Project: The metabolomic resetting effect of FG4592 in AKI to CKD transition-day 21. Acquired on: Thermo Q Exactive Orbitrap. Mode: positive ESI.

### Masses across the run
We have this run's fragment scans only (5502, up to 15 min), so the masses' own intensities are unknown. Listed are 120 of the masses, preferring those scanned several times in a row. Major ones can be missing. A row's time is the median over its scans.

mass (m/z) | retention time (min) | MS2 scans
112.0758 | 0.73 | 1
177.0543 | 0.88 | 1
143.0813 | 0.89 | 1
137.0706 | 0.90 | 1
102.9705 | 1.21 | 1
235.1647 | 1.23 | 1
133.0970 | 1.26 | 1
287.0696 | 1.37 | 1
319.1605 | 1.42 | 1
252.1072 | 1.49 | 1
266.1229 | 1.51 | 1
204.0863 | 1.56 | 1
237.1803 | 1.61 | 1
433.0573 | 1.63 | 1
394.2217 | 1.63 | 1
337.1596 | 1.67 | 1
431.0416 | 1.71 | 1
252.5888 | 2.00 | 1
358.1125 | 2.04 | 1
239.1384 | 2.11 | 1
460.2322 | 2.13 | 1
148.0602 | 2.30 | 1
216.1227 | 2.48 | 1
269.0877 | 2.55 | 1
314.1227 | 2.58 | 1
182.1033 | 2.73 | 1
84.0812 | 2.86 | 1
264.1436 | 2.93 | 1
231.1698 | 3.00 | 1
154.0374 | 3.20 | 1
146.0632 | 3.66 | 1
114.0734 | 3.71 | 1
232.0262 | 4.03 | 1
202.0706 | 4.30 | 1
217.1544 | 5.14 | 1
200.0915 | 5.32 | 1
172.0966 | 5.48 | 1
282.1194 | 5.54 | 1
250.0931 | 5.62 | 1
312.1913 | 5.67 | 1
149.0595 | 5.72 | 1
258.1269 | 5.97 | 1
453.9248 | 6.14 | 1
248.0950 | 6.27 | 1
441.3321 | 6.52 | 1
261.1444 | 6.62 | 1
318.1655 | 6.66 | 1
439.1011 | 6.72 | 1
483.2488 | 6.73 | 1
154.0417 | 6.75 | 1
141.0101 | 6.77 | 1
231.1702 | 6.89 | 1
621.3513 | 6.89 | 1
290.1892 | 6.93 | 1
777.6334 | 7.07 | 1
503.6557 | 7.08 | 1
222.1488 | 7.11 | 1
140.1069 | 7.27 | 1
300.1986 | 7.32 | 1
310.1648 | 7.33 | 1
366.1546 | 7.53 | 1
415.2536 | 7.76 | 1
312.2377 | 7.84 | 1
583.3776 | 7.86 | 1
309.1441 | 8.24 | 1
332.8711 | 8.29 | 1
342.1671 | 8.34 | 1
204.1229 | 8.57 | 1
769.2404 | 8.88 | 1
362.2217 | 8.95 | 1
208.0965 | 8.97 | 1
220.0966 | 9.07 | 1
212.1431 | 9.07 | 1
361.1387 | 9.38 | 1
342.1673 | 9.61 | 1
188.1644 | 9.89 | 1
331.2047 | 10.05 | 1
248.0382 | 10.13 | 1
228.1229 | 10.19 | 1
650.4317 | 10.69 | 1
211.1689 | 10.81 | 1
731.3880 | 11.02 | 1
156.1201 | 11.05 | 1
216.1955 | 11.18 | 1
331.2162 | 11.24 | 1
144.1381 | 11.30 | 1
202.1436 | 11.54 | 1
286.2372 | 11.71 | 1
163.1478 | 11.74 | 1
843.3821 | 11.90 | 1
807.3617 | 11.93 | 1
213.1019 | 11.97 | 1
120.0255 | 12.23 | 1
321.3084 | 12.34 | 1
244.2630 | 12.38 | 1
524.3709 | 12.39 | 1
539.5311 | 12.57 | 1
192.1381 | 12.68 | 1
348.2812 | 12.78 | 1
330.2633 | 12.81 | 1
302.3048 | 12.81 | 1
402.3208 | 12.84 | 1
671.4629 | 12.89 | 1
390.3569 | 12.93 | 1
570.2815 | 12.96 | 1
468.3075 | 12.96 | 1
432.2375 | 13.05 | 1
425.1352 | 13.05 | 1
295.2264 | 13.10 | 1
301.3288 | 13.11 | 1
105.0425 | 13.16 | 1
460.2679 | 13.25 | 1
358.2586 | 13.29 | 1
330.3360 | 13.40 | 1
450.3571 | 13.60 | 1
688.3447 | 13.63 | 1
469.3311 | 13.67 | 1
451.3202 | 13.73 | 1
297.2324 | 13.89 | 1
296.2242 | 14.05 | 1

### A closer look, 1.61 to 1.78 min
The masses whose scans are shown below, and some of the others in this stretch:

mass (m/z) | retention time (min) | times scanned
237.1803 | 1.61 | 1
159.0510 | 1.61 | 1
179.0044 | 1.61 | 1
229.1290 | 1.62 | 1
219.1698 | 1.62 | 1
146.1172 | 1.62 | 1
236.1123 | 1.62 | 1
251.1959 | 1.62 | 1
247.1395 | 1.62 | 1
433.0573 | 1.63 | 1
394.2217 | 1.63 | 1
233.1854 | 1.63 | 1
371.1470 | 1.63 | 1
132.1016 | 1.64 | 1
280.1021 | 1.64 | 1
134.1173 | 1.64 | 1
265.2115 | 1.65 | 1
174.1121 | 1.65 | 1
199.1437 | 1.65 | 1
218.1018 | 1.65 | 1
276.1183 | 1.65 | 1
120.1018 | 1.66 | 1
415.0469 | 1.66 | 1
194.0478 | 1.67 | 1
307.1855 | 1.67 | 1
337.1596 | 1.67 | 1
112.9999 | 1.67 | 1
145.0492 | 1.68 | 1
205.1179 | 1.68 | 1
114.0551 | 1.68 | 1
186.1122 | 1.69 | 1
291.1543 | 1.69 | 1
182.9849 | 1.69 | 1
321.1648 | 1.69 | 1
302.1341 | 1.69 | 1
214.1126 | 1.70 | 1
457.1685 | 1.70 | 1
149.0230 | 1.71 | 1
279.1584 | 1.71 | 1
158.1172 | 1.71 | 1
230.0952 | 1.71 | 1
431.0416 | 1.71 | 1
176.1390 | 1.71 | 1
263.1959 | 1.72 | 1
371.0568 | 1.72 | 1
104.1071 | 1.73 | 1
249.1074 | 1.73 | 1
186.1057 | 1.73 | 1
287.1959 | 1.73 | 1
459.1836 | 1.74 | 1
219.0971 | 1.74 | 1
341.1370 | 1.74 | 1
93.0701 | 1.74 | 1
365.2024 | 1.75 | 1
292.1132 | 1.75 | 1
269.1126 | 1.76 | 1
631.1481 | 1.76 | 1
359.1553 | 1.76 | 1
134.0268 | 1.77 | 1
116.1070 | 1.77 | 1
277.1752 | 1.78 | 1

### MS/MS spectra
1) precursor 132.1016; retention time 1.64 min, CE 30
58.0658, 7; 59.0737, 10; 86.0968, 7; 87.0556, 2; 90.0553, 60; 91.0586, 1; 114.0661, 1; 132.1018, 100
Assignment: Ion C6H14NO2+, likely [M+H]+ of C6H13NO2; structure open. (p = 0.72) The spectrum may be mixed.
Annotated peaks: 132.1018 C6H14NO2+ (precursor); 90.0553 C3H8NO2+ (C3H6 lost); 86.0968 C5H12N+ (CH2O2 lost); 58.0658 C3H8N+ (C3H6O2 lost)

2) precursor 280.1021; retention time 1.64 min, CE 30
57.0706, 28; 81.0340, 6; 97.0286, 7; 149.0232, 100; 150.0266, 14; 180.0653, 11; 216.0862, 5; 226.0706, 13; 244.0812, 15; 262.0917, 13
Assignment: Best ion formula, uncertain: C10H18NO8+. (p = 0.51).
Annotated peaks: 262.0917 C10H16NO7+ (H2O lost); 244.0812 C10H14NO6+ (2 H2O lost); 226.0706 C10H12NO5+ (3 H2O lost); 216.0862 C9H14NO5+ (CH2O2 + H2O lost); 180.0653 C9H10NO3+; 149.0232 C8H5O3+; 97.0286 C5H5O2+ (C5H13NO6 lost); 81.0340 C5H5O+ (C5H13NO7 lost); 57.0706 C4H9+

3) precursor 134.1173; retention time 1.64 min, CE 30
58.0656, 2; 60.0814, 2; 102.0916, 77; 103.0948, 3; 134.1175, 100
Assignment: Ion formula C6H16NO2+; adduct and structure open. (p = 0.96).
Annotated peaks: 134.1175 C6H16NO2+ (precursor); 102.0916 C5H12NO+ (CH4O lost)

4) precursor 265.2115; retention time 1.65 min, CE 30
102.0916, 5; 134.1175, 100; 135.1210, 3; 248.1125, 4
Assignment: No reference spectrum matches. Formula candidates: C12H29N2O4+, score 0.77. If C12H29N2O4+: assigned product ions: 134.1175 C6H16NO2+, 102.0916 C5H12NO+.

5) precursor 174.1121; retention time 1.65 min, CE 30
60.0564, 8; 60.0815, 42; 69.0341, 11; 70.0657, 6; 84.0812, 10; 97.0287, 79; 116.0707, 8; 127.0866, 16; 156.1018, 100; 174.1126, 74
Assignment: Ion C8H16NO3+, likely [M+H]+ of C8H15NO3; structure open. (p = 0.74).
Annotated peaks: 174.1126 C8H16NO3+ (precursor); 156.1018 C8H14NO2+ (H2O lost); 116.0707 C5H10NO2+ (C3H6O lost); 97.0287 C5H5O2+; 84.0812 C5H10N+ (C3H6O3 lost); 70.0657 C4H8N+ (C4H8O3 lost); 69.0341 C4H5O+ (C4H11NO2 lost); 60.0815 C3H10N+ (C5H6O3 lost)

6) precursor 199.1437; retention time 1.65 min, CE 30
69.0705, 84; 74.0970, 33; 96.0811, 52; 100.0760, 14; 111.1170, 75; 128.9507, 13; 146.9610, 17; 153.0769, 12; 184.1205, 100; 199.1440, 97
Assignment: Ion formula C10H19N2O2+; adduct and structure open. (p = 0.94).
Annotated peaks: 199.1440 C10H19N2O2+ (precursor); 111.1170 C8H15+ (C2H4N2O2 lost); 100.0760 C5H10NO+ (C5H9NO lost); 96.0811 C6H10N+ (C4H9NO2 lost); 74.0970 C4H12N+ (C6H7NO2 lost); 69.0705 C5H9+ (C5H10N2O2 lost)

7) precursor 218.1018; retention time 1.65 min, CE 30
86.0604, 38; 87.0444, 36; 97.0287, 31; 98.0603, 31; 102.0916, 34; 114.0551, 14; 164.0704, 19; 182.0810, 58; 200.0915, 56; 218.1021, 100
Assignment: Ion formula C9H16NO5+; adduct and structure open. (p = 0.92).
Annotated peaks: 218.1021 C9H16NO5+ (precursor); 200.0915 C9H14NO4+ (H2O lost); 182.0810 C9H12NO3+ (2 H2O lost); 164.0704 C9H10NO2+ (3 H2O lost); 114.0551 C5H8NO2+ (C4H8O3 lost); 102.0916 C5H12NO+ (C4H4O4 lost); 98.0603 C5H8NO+ (C4H8O4 lost); 97.0287 C5H5O2+ (C4H11NO3 lost); 87.0444 C4H7O2+ (C5H9NO3 lost); 86.0604 C4H8NO+ (C5H8O4 lost)

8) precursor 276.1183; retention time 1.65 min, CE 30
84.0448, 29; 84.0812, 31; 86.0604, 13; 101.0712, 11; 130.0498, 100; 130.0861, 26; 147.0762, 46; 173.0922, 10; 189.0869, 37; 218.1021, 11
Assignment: Ion formula C10H18N3O6+; adduct and structure open. (p = 1.00).
Annotated peaks: 218.1021 C9H16NO5+ (CH2N2O lost); 189.0869 C7H13N2O4+ (C3H5NO2 lost); 173.0922 C7H13N2O3+ (C3H5NO3 lost); 147.0762 C5H11N2O3+ (C5H7NO3 lost); 130.0861 C6H12NO2+ (C4H6N2O4 lost); 130.0498 C5H8NO3+ (C5H10N2O3 lost); 101.0712 C4H9N2O+ (C6H9NO5 lost); 86.0604 C4H8NO+ (C6H10N2O5 lost); 84.0812 C5H10N+ (C5H8N2O6 lost); 84.0448 C4H6NO+ (C6H12N2O5 lost)

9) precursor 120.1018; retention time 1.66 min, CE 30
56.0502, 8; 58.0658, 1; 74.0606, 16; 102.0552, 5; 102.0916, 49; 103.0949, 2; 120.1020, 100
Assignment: Ion formula C5H14NO2+; adduct and structure open. (p = 0.99).
Annotated peaks: 120.1020 C5H14NO2+ (precursor); 102.0916 C5H12NO+ (H2O lost); 74.0606 C3H8NO+ (C2H6O lost); 56.0502 C3H6N+

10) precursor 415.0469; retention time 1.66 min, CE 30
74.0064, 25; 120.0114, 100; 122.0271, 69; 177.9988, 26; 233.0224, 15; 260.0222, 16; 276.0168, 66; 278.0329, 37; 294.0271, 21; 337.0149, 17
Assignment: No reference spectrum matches. Formula candidates: C12H19N2O10S2+, score 0.22; C14H16N4O7PS+, score 0.09.

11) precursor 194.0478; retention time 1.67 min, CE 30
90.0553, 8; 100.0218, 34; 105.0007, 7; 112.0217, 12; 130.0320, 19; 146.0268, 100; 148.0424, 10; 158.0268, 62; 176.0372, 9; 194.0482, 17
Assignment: Ion C6H12NO4S+, likely [M+H]+ of C6H11NO4S; structure open. (p = 0.95). Likely class: Carboxylic acids and derivatives.
Ranked candidates for C6H11NO4S [M+H]+: 2-(1,2-dihydroxyethyl)-1,3-thiazolidine-4-carboxylic acid, O=C(O)C1CSC(C(O)CO)N1: 11%; other: 89%
Annotated peaks: 194.0482 C6H12NO4S+ (precursor); 176.0372 C6H10NO3S+ (H2O lost); 158.0268 C6H8NO2S+ (2 H2O lost); 148.0424 C5H10NO2S+ (CH2O2 lost); 146.0268 C5H8NO2S+ (CH4O2 lost); 130.0320 C5H8NOS+ (CH2O2 + H2O lost); 112.0217 C5H6NS+; 105.0007 C3H5O2S+ (C3H7NO2 lost); 100.0218 C4H6NS+ (C2H6O4 lost); 90.0553 C3H8NO2+ (C3H4O2S lost)

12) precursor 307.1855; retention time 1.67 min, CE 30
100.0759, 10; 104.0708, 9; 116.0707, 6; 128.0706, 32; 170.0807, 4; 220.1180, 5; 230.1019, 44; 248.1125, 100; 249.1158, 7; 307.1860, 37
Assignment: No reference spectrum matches. Formula candidates: C13H27N2O6+, score 0.61. Top candidate: [M+H]+ of C13H26N2O6. If C13H27N2O6+: fragment formulas: 248.1125 C10H18NO6+, 230.1019 C10H16NO5+, 220.1180 C9H18NO5+, 128.0706 C6H10NO2+, 116.0707 C5H10NO2+, 104.0708 C4H10NO2+, 100.0759 C5H10NO+. Precursor loses C3H9N to 248.1125.

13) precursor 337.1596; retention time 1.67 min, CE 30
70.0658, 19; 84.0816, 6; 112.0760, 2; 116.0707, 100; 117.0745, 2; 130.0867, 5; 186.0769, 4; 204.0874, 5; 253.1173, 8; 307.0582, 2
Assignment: Best ion formula, uncertain: C13H25N2O8+. (p = 0.60).
Ranked candidates for C13H24N2O8 [M+H]+: CC(=O)NC1C(O)OC(CO)C(O)C1OC(C)CNCC(=O)O: 43%; other: 57%
Annotated peaks: 204.0874 C8H14NO5+ (C5H11NO3 lost); 130.0867 C6H12NO2+; 116.0707 C5H10NO2+; 84.0816 C5H10N+; 70.0658 C4H8N+

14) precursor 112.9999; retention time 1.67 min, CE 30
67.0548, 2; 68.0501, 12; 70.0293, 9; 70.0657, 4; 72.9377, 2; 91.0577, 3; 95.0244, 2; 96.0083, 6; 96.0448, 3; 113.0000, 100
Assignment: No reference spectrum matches. No formula scored well.

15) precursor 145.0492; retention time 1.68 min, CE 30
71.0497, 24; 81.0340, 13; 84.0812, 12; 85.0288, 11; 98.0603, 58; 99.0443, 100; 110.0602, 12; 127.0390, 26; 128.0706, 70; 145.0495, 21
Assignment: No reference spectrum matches. No formula scored well. Precursor loses H2O to 127.0390, CH2O2 to 99.0443, CH2O2 + H2O to 81.0340, C2H2O3 to 71.0497. Low-mass fragments fit 127.0390 C6H7O3+, 110.0602 C6H8NO+, 99.0443 C5H7O2+, 85.0288 C4H5O2+, 81.0340 C5H5O+, 71.0497 C4H7O+.

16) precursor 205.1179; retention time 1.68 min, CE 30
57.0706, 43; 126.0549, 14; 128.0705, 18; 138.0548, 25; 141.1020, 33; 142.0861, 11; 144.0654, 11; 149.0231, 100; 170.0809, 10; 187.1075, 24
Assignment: Ion formula C8H17N2O4+; adduct and structure open. (p = 0.97).
Annotated peaks: 187.1075 C8H15N2O3+ (H2O lost); 170.0809 C8H12NO3+ (H2O + NH3 lost); 144.0654 C6H10NO3+ (C2H7NO lost); 142.0861 C7H12NO2+ (CH5NO2 lost); 141.1020 C7H13N2O+ (CH2O2 + H2O lost); 138.0548 C7H8NO2+; 128.0705 C6H10NO2+ (C2H7NO2 lost); 126.0549 C6H8NO2+; 57.0706 C4H9+ (C4H8N2O4 lost)

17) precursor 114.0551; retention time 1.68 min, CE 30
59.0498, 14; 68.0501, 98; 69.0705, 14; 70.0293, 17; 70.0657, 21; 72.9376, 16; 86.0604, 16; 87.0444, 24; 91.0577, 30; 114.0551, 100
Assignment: Ion C5H8NO2+, likely [M+H]+ of C5H7NO2; structure open. (p = 0.77) The spectrum may be mixed.
Annotated peaks: 114.0551 C5H8NO2+ (precursor); 87.0444 C4H7O2+ (HCN lost); 86.0604 C4H8NO+ (CO lost); 70.0657 C4H8N+ (CO2 lost); 70.0293 C3H4NO+ (C2H4O lost); 68.0501 C4H6N+ (CH2O2 lost); 59.0498 C3H7O+ (C2HNO lost)

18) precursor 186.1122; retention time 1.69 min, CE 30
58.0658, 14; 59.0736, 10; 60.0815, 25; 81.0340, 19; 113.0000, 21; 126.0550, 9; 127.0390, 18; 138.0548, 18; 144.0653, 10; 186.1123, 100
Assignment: Best ion formula, uncertain: C9H16NO3+. A better scan would help confirm this. (p = 0.88).
Annotated peaks: 186.1123 C9H16NO3+ (precursor); 144.0653 C6H10NO3+ (C3H6 lost); 138.0548 C7H8NO2+; 127.0390 C6H7O3+ (C3H9N lost); 126.0550 C6H8NO2+ (C3H8O lost); 81.0340 C5H5O+ (C4H11NO2 lost); 60.0815 C3H10N+ (C6H6O3 lost); 58.0658 C3H8N+ (C6H8O3 lost)

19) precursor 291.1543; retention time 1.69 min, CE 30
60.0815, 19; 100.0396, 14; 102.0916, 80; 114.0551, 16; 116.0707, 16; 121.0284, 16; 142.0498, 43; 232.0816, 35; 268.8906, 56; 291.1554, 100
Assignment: Best ion formula, uncertain: C12H23N2O6+. This spectrum alone may not be enough to confirm it. (p = 0.53).
Annotated peaks: 291.1554 C12H23N2O6+ (precursor); 232.0816 C9H14NO6+ (C3H9N lost); 142.0498 C6H8NO3+ (C6H15NO3 lost); 121.0284 C7H5O2+; 116.0707 C5H10NO2+ (C7H13NO4 lost); 114.0551 C5H8NO2+ (C7H15NO4 lost); 102.0916 C5H12NO+ (C7H11NO5 lost); 100.0396 C4H6NO2+ (C8H17NO4 lost); 60.0815 C3H10N+

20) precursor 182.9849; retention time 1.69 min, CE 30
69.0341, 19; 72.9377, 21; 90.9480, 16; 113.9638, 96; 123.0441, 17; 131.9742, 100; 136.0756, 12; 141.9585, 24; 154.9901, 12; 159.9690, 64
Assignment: Likely iron adduct ion: FeC5H7N2O2+. A better scan would help confirm this. (p = 0.86)

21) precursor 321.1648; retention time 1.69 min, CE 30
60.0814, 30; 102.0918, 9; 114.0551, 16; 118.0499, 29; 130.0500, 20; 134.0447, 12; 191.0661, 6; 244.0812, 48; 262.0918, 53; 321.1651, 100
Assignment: Ion formula C13H25N2O7+; adduct and structure open. (p = 0.98).
Annotated peaks: 321.1651 C13H25N2O7+ (precursor); 262.0918 C10H16NO7+ (C3H9N lost); 244.0812 C10H14NO6+; 191.0661 C6H11N2O5+ (C7H14O2 lost); 134.0447 C4H8NO4+ (C9H17NO3 lost); 130.0500 C5H8NO3+ (C8H17NO4 lost); 118.0499 C4H8NO3+; 114.0551 C5H8NO2+; 102.0918 C5H12NO+; 60.0814 C3H10N+

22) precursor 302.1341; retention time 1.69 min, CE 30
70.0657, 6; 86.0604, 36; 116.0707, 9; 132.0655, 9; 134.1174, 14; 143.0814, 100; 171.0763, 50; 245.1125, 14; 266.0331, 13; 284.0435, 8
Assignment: [M+H]+ of C12H19N3O6; a weak lead is NCC(=O)N1CC(O)CC1C(=O)N1CC(O)CC1C(=O)O or something close to it. (p = 0.69). Likely class: Carboxylic acids and derivatives.
Annotated peaks: 171.0763 C7H11N2O3+ (C5H9NO3 lost); 143.0814 C6H11N2O2+ (C6H9NO4 lost); 134.1174 C6H16NO2+ (C6H4N2O4 lost); 132.0655 C5H10NO3+ (C7H10N2O3 lost); 116.0707 C5H10NO2+ (C7H10N2O4 lost); 86.0604 C4H8NO+; 70.0657 C4H8N+

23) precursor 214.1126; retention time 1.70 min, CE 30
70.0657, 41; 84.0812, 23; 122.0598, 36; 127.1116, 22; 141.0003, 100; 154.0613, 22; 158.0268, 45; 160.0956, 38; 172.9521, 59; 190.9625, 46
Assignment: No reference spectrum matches. No formula scored well. Low-mass fragments fit 84.0812 C5H10N+, 70.0657 C4H8N+.

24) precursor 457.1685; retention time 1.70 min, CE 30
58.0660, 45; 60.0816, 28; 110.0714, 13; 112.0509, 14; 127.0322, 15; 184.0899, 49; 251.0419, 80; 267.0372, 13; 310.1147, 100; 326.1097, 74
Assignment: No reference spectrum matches. No formula scored well. Low-mass fragments fit 112.0509 C4H6N3O+, 110.0714 C5H8N3+.

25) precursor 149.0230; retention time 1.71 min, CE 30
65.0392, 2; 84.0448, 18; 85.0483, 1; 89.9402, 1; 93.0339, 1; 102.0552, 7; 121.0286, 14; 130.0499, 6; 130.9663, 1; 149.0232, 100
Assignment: Best ion formula, uncertain: C8H5O3+.

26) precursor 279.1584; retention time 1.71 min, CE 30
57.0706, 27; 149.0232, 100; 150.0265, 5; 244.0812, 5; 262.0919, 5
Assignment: [M+H]+ of C16H22O4; a weak lead is Dibutyl phthalate, CCCCOC(=O)c1ccccc1C(=O)OCCCC or something close to it. (p = 0.55).
Annotated peaks: 149.0232 C8H5O3+ (C8H18O lost); 57.0706 C4H9+

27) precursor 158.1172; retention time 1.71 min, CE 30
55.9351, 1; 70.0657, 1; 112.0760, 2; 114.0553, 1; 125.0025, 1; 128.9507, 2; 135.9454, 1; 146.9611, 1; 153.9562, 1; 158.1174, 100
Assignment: Ion C8H16NO2+, likely [M+H]+ of C8H15NO2; structure open.

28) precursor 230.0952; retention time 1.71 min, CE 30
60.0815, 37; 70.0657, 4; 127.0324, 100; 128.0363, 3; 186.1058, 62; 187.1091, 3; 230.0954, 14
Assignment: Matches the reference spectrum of Ergothioneine. Formula C9H16N3O2S, ion [M]+, structure C[N+](C)(C)C(Cc1c[nH]c(=S)[nH]1)C(=O)O. A positional isomer or stereoisomer could give the same spectrum.
Annotated peaks: 230.0954 C9H16N3O2S+ (precursor); 186.1058 C8H16N3S+ (CO2 lost); 127.0324 C5H7N2S+ (C4H9NO2 lost); 60.0815 C3H10N+ protonated trimethylamine

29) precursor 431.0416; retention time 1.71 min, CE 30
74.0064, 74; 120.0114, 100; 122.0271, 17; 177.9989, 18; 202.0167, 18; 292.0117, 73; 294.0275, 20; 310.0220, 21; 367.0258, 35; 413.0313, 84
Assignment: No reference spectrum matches. No formula scored well. Precursor loses H2O to 413.0313, CH2O2 + H2O to 367.0258.

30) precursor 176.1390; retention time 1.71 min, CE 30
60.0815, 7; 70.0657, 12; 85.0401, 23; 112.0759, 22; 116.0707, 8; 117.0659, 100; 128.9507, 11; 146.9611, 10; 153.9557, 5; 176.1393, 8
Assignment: Ion formula C7H18N3O2+; adduct and structure open. (p = 0.98).
Annotated peaks: 176.1393 C7H18N3O2+ (precursor); 117.0659 C4H9N2O2+ (C3H9N lost); 116.0707 C5H10NO2+ (C2H8N2 lost); 112.0759 C6H10NO+; 85.0401 C3H5N2O+; 70.0657 C4H8N+ (C3H10N2O2 lost); 60.0815 C3H10N+ (C4H8N2O2 lost)

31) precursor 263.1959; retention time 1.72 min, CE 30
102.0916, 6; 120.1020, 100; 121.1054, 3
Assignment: Ion formula C12H27N2O4+; adduct and structure open. A better scan would help confirm this. (p = 0.98).
Ranked candidates for C6H13NO2 [2M+H]+: Alanine betaine, CC(C(=O)[O-])[N+](C)(C)C: 20%; Leucine, CC(C)CC(N)C(=O)O: 7%; Beta-alanine betaine, C[N+](C)(C)CCC(=O)[O-]: 4%; other: 69%
Annotated peaks: 120.1020 C5H14NO2+ (C7H13NO2 lost); 102.0916 C5H12NO+ (C7H15NO3 lost)

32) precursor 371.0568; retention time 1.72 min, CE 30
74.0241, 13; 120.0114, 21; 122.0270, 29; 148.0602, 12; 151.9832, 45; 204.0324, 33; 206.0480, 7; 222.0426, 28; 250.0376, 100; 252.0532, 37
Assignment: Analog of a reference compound (CC(NC(CSSCC(N)C(=O)O)C(=O)O)C(=O)O); mass difference +58.0055, +C2H2O2. Ion C11H19N2O8S2+, neutral C11H18N2O8S2. The scaffold is a hypothesis.
Annotated peaks: 252.0532 C8H14NO6S+ (C3H5NO2S lost); 250.0376 C8H12NO6S+ (C3H7NO2S lost); 206.0480 C7H12NO4S+ (C4H7NO4S lost); 204.0324 C7H10NO4S+ (C4H9NO4S lost); 148.0602 C5H10NO4+; 122.0270 C3H8NO2S+; 120.0114 C3H6NO2S+; 74.0241 C2H4NO2+

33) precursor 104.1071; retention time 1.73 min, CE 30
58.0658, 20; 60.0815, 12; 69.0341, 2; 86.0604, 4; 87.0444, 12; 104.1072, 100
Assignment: [M]+ of C5H14NO: Choline, C[N+](C)(C)CCO. (p = 0.96).
Ranked candidates for C5H14NO [M]+: Choline, C[N+](C)(C)CCO: 96%; other: 4%
Annotated peaks: 104.1072 C5H14NO+ (precursor); 60.0815 C3H10N+ protonated trimethylamine; 58.0658 C3H8N+ dimethyliminium

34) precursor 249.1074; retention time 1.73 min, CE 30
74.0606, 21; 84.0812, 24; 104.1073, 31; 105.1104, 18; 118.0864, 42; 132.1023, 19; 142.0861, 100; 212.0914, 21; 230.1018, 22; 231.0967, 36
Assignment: Likely gamma-glutamylthreonine, CC(O)C(NC(=O)CCC(N)C(=O)O)C(=O)O (C9H16N2O6, [M+H]+). (p = 0.72). Likely class: Carboxylic acids and derivatives. A better scan would help confirm this.
Ranked candidates for C9H16N2O6 [M+H]+: gamma-glutamylthreonine, CC(O)C(NC(=O)CCC(N)C(=O)O)C(=O)O: 72%; other: 28%
Annotated peaks: 142.0861 C7H12NO2+ (C2H5NO4 lost); 132.1023 C6H14NO2+ (C3H3NO4 lost); 118.0864 C5H12NO2+ (C4H5NO4 lost); 104.1073 C5H14NO+ (C4H3NO5 lost); 84.0812 C5H10N+ (C4H7NO6 lost); 74.0606 C3H8NO+ (C6H9NO5 lost)

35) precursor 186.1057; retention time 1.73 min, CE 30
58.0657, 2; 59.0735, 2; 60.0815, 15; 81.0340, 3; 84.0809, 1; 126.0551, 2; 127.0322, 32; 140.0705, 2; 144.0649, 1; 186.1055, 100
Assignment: Ion formula C8H16N3S+; adduct and structure open. Possibly formed in the source. (p = 1.00).
Annotated peaks: 186.1055 C8H16N3S+ (precursor); 127.0322 C5H7N2S+ (C3H9N lost); 84.0809 C5H10N+ (C3H6N2S lost); 60.0815 C3H10N+ (C5H6N2S lost); 58.0657 C3H8N+ (C5H8N2S lost)

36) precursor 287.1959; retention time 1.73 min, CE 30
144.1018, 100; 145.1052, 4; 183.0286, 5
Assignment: Ion formula C14H27N2O4+; adduct and structure open. (p = 0.98).
Annotated peaks: 144.1018 C7H14NO2+ (C7H13NO2 lost)

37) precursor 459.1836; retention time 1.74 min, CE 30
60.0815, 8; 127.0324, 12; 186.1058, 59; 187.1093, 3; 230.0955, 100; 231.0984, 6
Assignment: Tentatively Ergothioneine, C[N+](C)(C)C(Cc1cnc([S-])[nH]1)C(=O)O (C9H15N3O2S, [2M+H]+). This ion alone may not settle the call. (p = 0.68).
Annotated peaks: 230.0955 C9H16N3O2S+; 186.1058 C8H16N3S+; 127.0324 C5H7N2S+; 60.0815 C3H10N+

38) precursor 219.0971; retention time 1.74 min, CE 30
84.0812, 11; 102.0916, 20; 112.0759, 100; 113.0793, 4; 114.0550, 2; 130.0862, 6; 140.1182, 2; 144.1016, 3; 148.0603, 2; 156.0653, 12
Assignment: Ion C8H15N2O5+, likely [M+H]+ of C8H14N2O5; structure open. (p = 0.93).
Annotated peaks: 156.0653 C7H10NO3+ (CH5NO2 lost); 130.0862 C6H12NO2+ (C2H3NO3 lost); 112.0759 C6H10NO+ (C2H5NO4 lost); 102.0916 C5H12NO+ (C3H3NO4 lost); 84.0812 C5H10N+ (C3H5NO5 lost)

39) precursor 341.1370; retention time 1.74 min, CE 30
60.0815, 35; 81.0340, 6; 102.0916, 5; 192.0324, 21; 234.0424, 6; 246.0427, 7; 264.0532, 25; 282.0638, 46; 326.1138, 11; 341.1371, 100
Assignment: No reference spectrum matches. Formula candidates: C12H25N2O7S+, score 0.33. Precursor loses C3H9N to 282.0638. Low-mass fragments fit 102.0916 C5H12NO+, 81.0340 C5H5O+, 60.0815 C3H10N+.

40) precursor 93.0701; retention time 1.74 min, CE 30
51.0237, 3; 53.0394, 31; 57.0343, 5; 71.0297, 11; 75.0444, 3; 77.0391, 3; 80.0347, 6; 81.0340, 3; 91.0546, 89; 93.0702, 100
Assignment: Ion formula C7H9+; adduct and structure open.

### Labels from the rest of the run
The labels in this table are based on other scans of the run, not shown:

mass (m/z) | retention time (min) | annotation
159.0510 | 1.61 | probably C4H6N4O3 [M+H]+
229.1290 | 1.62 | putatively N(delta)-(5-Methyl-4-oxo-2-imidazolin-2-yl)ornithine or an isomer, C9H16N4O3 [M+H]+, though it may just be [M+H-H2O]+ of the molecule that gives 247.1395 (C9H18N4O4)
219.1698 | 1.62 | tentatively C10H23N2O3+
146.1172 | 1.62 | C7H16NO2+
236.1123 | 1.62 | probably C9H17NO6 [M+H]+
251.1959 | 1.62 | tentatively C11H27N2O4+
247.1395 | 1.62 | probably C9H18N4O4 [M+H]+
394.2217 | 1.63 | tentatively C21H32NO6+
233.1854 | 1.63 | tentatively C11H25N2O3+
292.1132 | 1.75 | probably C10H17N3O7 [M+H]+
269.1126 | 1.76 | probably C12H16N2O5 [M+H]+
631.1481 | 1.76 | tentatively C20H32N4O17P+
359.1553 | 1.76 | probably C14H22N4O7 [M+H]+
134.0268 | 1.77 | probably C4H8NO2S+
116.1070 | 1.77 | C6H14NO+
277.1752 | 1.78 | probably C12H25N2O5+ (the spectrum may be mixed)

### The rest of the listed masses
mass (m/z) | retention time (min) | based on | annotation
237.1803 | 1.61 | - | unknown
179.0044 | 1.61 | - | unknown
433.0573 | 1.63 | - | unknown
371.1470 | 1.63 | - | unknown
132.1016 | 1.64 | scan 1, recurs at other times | probably C6H13NO2 [M+H]+ (the spectrum may be mixed) (perhaps background, or a peak's tail)
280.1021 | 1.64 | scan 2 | tentatively C10H18NO8+
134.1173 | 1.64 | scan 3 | C6H16NO2+
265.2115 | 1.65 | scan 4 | unknown
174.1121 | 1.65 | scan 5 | probably C8H15NO3 [M+H]+
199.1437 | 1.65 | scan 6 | C10H19N2O2+
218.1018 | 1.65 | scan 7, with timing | probably [M+H-H2O]+ of the molecule that gives 236.1123 (C9H17NO6)
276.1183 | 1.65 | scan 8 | C10H18N3O6+
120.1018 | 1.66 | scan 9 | C5H14NO2+
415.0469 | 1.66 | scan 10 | unknown
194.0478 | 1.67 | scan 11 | probably C6H11NO4S [M+H]+
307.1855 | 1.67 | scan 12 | unknown
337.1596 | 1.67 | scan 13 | tentatively C13H25N2O8+
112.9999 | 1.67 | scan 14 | unknown
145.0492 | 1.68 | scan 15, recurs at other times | unknown (perhaps background, or a peak's tail)
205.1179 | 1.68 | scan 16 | C8H17N2O4+
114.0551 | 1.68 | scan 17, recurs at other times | probably C5H7NO2 [M+H]+ (the spectrum may be mixed) (perhaps background, or a peak's tail)
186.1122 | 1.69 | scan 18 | tentatively C9H16NO3+
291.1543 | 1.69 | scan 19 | tentatively C12H23N2O6+
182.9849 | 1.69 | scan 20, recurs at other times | probably an iron adduct ion (perhaps background, or a peak's tail)
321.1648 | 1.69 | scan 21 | C13H25N2O7+
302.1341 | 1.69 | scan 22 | tentatively NCC(=O)N1CC(O)CC1C(=O)N1CC(O)CC1C(=O)O or an isomer, C12H19N3O6 [M+H]+
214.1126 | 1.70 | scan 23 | unknown
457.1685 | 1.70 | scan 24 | unknown
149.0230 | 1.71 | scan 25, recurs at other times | tentatively C8H5O3+ (perhaps background, or a peak's tail)
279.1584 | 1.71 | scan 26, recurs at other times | tentatively Dibutyl phthalate or an isomer, C16H22O4 [M+H]+, usually a lab contaminant (perhaps background, or a peak's tail)
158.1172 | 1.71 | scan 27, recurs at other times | probably C8H15NO2 [M+H]+ (perhaps background, or a peak's tail)
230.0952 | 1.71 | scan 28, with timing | putatively Ergothioneine, C9H16N3O2S [M]+, though it may just be [M+H]+ of the molecule that gives 459.1836 (tentatively Ergothioneine)
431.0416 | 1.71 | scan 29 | unknown
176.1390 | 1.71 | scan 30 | C7H18N3O2+
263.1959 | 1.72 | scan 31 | probably C12H27N2O4+
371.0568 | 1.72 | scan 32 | C11H19N2O8S2+
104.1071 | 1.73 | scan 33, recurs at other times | Choline, C5H14NO [M]+ (perhaps background, or a peak's tail)
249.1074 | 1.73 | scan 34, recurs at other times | likely gamma-glutamylthreonine, C9H16N2O6 [M+H]+ (perhaps background, or a peak's tail)
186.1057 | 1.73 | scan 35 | C8H16N3S+
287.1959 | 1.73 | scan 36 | C14H27N2O4+
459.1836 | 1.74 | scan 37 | tentatively Ergothioneine, C9H15N3O2S [2M+H]+
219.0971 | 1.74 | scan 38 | probably C8H14N2O5 [M+H]+
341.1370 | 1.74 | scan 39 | unknown
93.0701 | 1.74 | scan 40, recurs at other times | probably C7H9+ (perhaps background, or a peak's tail)
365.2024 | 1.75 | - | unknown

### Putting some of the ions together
- At 1.62 min, 2 masses probably come from one molecule, C9H17NO6: 236.1123 [M+H]+ and 218.1018 [M+H-H2O]+.